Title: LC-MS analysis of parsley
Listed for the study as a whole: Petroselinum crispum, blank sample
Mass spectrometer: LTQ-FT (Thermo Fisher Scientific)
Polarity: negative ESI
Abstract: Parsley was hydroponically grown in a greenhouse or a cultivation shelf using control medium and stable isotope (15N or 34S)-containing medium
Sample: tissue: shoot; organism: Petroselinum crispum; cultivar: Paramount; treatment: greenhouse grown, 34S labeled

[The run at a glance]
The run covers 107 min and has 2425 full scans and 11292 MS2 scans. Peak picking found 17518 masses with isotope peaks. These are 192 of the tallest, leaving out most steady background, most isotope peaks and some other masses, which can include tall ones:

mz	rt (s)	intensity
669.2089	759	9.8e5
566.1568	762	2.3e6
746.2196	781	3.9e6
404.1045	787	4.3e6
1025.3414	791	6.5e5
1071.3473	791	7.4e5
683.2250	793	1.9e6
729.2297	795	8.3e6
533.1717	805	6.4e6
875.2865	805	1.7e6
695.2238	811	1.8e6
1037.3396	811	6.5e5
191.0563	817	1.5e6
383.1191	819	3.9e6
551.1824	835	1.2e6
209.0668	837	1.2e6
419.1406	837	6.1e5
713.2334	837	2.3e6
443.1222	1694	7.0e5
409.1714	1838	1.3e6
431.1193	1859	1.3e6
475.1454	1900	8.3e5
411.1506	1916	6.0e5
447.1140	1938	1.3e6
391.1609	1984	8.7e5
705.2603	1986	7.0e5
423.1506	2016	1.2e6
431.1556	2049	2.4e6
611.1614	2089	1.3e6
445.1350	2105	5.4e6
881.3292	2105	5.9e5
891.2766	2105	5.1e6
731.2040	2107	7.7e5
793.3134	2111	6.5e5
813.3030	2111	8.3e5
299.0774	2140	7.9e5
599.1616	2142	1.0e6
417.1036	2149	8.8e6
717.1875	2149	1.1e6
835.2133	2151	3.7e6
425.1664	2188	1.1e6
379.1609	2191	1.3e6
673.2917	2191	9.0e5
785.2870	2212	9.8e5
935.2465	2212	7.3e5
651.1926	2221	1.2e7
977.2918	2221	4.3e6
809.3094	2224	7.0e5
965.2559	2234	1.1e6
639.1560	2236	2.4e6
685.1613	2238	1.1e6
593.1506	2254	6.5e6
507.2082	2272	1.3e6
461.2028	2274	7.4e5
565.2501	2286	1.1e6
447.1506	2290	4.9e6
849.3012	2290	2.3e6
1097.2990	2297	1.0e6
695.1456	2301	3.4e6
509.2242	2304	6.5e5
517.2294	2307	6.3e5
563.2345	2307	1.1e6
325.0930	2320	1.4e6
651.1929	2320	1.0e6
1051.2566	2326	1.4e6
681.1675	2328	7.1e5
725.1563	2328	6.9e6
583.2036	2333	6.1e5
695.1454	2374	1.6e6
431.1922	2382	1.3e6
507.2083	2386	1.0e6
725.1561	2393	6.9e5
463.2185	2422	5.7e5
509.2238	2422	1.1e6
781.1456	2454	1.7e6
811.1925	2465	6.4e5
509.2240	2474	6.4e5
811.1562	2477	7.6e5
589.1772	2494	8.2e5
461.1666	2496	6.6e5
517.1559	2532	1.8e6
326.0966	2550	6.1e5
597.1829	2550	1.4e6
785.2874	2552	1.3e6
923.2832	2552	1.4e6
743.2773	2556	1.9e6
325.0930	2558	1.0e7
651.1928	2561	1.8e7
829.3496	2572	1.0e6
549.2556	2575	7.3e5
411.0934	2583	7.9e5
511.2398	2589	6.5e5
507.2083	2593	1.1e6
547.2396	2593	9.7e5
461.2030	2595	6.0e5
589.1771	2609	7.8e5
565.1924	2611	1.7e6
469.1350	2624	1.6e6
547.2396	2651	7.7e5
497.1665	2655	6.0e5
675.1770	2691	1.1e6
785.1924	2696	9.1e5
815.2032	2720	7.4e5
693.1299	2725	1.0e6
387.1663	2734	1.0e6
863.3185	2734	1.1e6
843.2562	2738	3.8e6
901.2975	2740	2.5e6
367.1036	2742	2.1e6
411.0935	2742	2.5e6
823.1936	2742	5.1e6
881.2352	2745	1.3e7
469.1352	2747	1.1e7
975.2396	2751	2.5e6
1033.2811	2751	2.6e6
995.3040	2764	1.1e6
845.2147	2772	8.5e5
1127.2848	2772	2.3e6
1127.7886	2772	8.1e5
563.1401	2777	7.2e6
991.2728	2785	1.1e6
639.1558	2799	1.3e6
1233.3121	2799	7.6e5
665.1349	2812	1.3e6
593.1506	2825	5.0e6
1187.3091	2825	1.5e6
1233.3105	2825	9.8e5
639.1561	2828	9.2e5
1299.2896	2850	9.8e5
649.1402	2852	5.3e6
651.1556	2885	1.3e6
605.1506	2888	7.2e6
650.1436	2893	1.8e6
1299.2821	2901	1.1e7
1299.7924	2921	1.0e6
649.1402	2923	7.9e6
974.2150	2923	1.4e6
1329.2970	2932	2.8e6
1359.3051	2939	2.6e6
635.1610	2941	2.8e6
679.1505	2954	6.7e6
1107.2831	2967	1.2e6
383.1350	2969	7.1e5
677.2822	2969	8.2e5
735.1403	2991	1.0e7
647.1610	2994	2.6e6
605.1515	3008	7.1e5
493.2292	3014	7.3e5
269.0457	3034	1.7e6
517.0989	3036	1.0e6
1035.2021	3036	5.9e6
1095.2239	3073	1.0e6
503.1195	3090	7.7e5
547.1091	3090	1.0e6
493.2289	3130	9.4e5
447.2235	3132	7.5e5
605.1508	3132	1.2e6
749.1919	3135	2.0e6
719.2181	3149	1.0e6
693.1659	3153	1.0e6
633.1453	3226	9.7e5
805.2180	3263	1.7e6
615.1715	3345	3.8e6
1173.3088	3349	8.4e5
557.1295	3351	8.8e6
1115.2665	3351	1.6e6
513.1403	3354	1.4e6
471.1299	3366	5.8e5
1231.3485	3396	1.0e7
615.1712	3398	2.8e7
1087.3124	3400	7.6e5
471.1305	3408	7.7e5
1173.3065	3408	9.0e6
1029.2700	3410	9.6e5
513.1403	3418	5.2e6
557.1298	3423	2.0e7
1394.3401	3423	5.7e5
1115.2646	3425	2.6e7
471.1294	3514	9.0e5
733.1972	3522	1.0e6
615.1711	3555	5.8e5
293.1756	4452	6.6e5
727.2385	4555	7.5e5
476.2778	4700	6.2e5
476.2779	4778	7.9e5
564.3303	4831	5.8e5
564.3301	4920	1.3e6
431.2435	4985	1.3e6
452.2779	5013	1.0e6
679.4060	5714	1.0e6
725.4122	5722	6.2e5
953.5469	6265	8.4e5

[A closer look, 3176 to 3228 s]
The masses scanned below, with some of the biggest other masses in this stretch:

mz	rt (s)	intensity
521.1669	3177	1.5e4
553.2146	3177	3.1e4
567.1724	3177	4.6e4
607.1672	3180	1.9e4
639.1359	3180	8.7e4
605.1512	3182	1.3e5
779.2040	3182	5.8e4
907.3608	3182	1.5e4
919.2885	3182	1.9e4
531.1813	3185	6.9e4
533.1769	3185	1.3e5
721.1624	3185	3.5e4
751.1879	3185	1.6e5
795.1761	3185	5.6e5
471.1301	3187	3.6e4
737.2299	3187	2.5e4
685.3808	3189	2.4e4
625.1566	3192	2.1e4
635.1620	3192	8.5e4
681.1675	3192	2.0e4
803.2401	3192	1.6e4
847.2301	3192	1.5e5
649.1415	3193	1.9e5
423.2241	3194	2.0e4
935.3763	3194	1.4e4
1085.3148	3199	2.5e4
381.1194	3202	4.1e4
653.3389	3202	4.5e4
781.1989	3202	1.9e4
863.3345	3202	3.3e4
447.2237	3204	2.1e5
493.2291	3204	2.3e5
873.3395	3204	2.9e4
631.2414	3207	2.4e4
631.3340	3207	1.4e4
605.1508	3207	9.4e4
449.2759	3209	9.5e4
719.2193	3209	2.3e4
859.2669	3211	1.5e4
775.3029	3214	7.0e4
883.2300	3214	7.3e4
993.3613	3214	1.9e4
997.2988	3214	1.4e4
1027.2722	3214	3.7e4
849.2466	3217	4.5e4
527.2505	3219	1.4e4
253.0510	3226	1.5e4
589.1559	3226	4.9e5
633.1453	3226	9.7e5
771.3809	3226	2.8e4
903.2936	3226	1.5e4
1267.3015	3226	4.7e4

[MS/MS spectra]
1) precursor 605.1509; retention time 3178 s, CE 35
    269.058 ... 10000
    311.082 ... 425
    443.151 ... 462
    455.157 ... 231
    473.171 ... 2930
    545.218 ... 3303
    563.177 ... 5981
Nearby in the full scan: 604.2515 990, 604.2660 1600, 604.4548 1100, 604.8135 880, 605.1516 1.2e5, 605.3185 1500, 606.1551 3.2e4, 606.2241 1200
Ion formula C28H29O15-; adduct and structure open. This scan alone may not settle the call. Much of the strong signal is not assigned to this ion.

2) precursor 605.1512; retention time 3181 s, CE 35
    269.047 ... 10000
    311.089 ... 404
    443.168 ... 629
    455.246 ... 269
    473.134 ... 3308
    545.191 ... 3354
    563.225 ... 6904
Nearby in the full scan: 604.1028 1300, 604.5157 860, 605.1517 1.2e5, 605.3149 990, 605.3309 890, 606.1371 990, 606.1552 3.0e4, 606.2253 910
Ion formula C28H29O15-; adduct and structure open. This scan alone may not settle the call.

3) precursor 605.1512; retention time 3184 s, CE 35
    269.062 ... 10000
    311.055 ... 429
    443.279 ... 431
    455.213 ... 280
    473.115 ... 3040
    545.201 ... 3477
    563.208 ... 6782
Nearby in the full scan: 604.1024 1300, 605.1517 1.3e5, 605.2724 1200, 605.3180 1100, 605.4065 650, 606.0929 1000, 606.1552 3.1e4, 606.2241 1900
Ion formula C28H29O15-; adduct and structure open. This scan alone may not settle the call. Much of the strong signal is not assigned to this ion.

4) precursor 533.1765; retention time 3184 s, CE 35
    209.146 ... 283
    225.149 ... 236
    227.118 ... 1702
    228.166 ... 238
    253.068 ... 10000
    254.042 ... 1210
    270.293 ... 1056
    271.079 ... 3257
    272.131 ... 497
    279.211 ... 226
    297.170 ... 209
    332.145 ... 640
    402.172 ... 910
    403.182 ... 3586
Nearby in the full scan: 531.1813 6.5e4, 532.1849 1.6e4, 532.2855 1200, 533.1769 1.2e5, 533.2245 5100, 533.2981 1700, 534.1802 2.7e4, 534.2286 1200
Ranked ion formulas (unconfirmed): C17H33N4O13S-, score 0.19.

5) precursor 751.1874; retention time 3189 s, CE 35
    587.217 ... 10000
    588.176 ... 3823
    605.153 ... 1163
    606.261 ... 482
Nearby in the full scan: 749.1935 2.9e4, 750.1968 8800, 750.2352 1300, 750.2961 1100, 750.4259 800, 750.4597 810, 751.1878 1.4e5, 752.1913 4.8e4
Ion formula C37H35O17-; adduct and structure open. This scan alone may not settle the call. Much of the strong signal is not assigned to this ion.

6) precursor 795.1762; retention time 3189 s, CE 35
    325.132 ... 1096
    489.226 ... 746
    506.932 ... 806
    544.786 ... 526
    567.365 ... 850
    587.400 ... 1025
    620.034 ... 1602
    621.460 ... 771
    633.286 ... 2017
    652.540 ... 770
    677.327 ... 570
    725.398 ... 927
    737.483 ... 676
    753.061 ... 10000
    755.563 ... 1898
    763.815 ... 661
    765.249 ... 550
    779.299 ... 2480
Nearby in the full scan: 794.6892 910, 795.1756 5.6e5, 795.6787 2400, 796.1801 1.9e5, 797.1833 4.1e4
Best ion formula, uncertain: C38H35O19-. This scan alone may not settle the call. Much of the strong signal is not assigned to this ion.

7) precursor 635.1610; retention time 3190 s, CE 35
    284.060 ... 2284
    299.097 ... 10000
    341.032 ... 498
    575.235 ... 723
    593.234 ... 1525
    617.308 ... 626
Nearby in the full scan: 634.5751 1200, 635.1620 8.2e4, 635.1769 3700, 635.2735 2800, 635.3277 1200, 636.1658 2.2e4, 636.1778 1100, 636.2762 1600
Ranked ion formulas (unconfirmed): C33H33O9P2-, score 0.17.

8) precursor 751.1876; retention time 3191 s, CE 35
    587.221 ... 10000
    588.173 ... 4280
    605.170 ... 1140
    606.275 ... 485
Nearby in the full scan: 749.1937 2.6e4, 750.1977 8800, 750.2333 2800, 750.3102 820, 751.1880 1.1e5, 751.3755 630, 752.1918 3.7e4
Ion formula C37H35O17-; adduct and structure open. This scan alone may not settle the call. Much of the strong signal is not assigned to this ion.

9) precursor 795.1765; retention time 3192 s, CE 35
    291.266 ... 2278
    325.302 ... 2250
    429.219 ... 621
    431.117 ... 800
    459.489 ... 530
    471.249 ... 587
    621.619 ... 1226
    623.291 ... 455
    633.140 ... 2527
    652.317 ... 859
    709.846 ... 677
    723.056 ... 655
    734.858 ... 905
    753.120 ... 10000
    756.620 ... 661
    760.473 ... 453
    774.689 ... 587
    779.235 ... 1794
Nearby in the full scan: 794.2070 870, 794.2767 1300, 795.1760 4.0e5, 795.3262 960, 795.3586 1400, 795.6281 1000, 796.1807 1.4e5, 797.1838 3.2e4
Best ion formula, uncertain: C38H35O19-. This scan alone may not settle the call. Much of the strong signal is not assigned to this ion.

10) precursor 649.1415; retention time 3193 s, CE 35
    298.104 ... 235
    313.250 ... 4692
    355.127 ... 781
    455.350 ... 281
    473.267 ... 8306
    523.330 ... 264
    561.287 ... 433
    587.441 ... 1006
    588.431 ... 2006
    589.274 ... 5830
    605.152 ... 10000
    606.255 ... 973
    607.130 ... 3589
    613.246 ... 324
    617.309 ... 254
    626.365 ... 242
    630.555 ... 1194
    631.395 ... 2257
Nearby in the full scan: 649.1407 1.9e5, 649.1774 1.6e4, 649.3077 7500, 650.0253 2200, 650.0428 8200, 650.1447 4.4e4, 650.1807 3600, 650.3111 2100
Mass differences fit C2H2O to 607.130, CO2 to 605.152.

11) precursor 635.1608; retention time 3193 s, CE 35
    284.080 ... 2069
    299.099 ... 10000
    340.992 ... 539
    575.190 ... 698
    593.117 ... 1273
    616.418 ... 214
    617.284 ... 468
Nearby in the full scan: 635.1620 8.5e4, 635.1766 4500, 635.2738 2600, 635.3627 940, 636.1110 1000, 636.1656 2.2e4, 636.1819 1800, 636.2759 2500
Best ion formula, uncertain: C29H31O16-. Another ion of the same compound would help confirm this. (p = 0.62).
Peak formulas, by exact mass:
  593.117 C26H25O16- (C3H6 lost)
  299.099 C10H19O10-

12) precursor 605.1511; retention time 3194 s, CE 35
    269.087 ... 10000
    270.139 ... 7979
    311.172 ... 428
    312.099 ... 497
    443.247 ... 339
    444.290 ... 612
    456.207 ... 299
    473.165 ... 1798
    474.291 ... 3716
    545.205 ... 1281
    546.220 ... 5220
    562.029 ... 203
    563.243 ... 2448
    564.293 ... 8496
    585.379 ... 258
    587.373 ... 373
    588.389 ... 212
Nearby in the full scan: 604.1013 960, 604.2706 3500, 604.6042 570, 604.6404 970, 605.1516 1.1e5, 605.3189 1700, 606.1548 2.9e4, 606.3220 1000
Best ion formula, uncertain: C28H29O15-. Much of the strong signal is not assigned to this ion.

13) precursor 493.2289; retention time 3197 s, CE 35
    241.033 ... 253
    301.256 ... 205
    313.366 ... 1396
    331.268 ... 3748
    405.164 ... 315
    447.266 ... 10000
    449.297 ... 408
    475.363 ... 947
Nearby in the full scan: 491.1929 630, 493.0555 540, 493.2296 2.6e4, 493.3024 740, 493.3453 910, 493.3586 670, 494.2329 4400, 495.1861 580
Ion formula C22H37O12-; adduct and structure open. This scan alone may not settle the call. Much of the strong signal is not assigned to this ion.

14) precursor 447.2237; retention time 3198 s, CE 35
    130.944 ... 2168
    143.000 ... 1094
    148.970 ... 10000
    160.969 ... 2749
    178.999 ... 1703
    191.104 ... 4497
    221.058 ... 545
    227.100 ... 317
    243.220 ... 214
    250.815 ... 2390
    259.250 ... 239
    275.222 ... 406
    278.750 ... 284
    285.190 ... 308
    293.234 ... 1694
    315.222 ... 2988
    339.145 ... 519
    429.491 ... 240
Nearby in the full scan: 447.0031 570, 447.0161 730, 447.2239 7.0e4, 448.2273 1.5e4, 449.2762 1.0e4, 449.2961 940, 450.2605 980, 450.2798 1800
Best ion formula, uncertain: C21H35O10-. Much of the strong signal is not assigned to this ion.

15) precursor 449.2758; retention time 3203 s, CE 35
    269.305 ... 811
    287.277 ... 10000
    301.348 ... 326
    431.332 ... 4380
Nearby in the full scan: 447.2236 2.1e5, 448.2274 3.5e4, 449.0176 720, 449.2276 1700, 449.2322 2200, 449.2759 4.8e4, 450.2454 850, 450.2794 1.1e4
Ion formula C22H41O9-; adduct and structure open. This scan alone may not settle the call.

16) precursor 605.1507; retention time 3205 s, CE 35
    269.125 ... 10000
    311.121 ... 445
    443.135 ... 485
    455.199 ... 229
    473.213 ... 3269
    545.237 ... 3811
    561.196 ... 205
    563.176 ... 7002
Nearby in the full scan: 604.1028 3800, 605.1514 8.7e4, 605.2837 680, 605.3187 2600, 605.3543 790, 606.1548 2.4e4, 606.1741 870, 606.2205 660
Best ion formula, uncertain: C28H29O15-. This scan alone may not settle the call. Much of the strong signal is not assigned to this ion.

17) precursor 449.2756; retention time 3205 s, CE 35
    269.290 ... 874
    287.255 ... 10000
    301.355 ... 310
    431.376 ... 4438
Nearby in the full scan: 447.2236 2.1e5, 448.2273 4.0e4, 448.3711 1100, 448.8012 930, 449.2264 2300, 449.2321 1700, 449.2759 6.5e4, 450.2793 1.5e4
Ion formula C22H41O9-; adduct and structure open. This scan alone may not settle the call. Much of the strong signal is not assigned to this ion.

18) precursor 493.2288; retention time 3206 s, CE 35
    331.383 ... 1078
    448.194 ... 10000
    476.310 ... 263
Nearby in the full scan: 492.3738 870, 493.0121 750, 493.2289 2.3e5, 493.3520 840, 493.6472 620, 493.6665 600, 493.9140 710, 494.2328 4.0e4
Ranked ion formulas (unconfirmed): C22H37O12-, score 0.57.

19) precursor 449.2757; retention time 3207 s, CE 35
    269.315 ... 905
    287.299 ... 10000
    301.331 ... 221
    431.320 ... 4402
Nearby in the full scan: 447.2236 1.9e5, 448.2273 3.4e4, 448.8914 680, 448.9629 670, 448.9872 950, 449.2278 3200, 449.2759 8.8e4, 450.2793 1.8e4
Ion formula C22H41O9-; adduct and structure open. This scan alone may not settle the call. Much of the strong signal is not assigned to this ion.

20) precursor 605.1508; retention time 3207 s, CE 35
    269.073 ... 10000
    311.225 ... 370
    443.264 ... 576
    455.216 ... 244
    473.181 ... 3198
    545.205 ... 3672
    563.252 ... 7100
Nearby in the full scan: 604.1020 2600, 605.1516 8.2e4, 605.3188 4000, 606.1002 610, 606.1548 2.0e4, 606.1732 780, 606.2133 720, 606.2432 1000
Best ion formula, uncertain: C28H29O15-. Much of the strong signal is not assigned to this ion.

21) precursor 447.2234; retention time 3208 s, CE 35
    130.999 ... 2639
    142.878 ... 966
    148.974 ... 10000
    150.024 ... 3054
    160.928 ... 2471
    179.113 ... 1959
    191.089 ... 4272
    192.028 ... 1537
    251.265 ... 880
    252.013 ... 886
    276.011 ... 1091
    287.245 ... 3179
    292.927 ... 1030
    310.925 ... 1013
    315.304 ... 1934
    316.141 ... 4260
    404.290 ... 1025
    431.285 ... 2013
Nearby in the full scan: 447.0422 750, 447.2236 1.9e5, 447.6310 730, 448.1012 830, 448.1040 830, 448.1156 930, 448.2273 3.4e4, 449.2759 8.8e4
Best ion formula, uncertain: C21H35O10-. Much of the strong signal is not assigned to this ion.

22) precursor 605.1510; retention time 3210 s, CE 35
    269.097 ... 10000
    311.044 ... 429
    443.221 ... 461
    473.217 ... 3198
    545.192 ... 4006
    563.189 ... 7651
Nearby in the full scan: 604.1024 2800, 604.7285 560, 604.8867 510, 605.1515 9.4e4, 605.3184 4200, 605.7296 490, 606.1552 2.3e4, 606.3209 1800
Best ion formula, uncertain: C28H29O15-. This scan alone may not settle the call. Much of the strong signal is not assigned to this ion.

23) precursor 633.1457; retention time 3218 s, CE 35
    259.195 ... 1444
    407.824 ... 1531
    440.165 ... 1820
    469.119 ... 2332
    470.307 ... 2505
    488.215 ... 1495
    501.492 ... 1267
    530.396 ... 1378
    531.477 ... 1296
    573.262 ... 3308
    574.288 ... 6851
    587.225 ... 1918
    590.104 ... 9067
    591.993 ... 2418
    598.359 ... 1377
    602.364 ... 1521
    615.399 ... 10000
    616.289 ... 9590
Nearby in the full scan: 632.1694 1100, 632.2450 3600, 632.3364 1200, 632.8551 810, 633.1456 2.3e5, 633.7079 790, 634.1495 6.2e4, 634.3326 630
Best ion formula, uncertain: C29H29O16-. Much of the strong signal is not assigned to this ion.

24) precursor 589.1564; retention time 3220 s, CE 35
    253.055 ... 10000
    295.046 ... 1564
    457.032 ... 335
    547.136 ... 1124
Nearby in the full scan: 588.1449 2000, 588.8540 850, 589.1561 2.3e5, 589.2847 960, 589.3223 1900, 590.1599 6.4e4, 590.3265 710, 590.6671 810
Likely formula C28H30O14 ([M-H]-, ion C28H29O14-). This scan alone may not settle the call. (p = 0.88).
Peak formulas, by exact mass:
  295.046 C13H11O8-
  253.055 C8H13O9-

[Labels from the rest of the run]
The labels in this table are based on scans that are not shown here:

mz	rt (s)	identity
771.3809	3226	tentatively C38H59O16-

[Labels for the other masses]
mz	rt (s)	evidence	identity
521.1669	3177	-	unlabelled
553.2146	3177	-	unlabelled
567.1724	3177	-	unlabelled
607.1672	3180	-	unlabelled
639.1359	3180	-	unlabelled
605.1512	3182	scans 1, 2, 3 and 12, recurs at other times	probably C28H29O15- (the spectrum may be mixed) (perhaps background, or a peak's tail)
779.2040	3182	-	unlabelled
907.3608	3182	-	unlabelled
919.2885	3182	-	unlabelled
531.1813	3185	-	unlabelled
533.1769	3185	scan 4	unlabelled
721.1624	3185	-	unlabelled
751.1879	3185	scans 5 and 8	probably C37H35O17- (the spectrum may be mixed)
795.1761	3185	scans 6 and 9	tentatively C38H35O19- (the spectrum may be mixed)
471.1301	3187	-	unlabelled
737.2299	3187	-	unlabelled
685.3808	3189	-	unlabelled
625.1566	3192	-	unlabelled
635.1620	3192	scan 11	tentatively C29H31O16-
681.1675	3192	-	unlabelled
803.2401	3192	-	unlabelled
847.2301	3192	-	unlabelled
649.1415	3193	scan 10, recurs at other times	unlabelled (perhaps background, or a peak's tail)
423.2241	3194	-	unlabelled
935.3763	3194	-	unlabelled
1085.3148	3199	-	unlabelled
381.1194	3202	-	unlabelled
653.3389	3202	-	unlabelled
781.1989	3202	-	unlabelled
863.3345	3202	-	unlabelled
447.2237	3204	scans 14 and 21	tentatively C21H35O10- (the spectrum may be mixed)
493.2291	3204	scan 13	probably C22H37O12- (the spectrum may be mixed)
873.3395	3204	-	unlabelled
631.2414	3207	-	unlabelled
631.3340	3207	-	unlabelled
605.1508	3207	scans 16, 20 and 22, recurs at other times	tentatively C28H29O15- (the spectrum may be mixed) (perhaps background, or a peak's tail)
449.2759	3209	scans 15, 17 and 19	probably C22H41O9-
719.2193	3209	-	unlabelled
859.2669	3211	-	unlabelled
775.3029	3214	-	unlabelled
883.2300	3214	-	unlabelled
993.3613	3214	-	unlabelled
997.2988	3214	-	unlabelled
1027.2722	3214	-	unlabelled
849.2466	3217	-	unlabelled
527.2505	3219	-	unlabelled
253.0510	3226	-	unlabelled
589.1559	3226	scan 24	probably C28H30O14 [M-H]-
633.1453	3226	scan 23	tentatively C29H29O16- (the spectrum may be mixed)
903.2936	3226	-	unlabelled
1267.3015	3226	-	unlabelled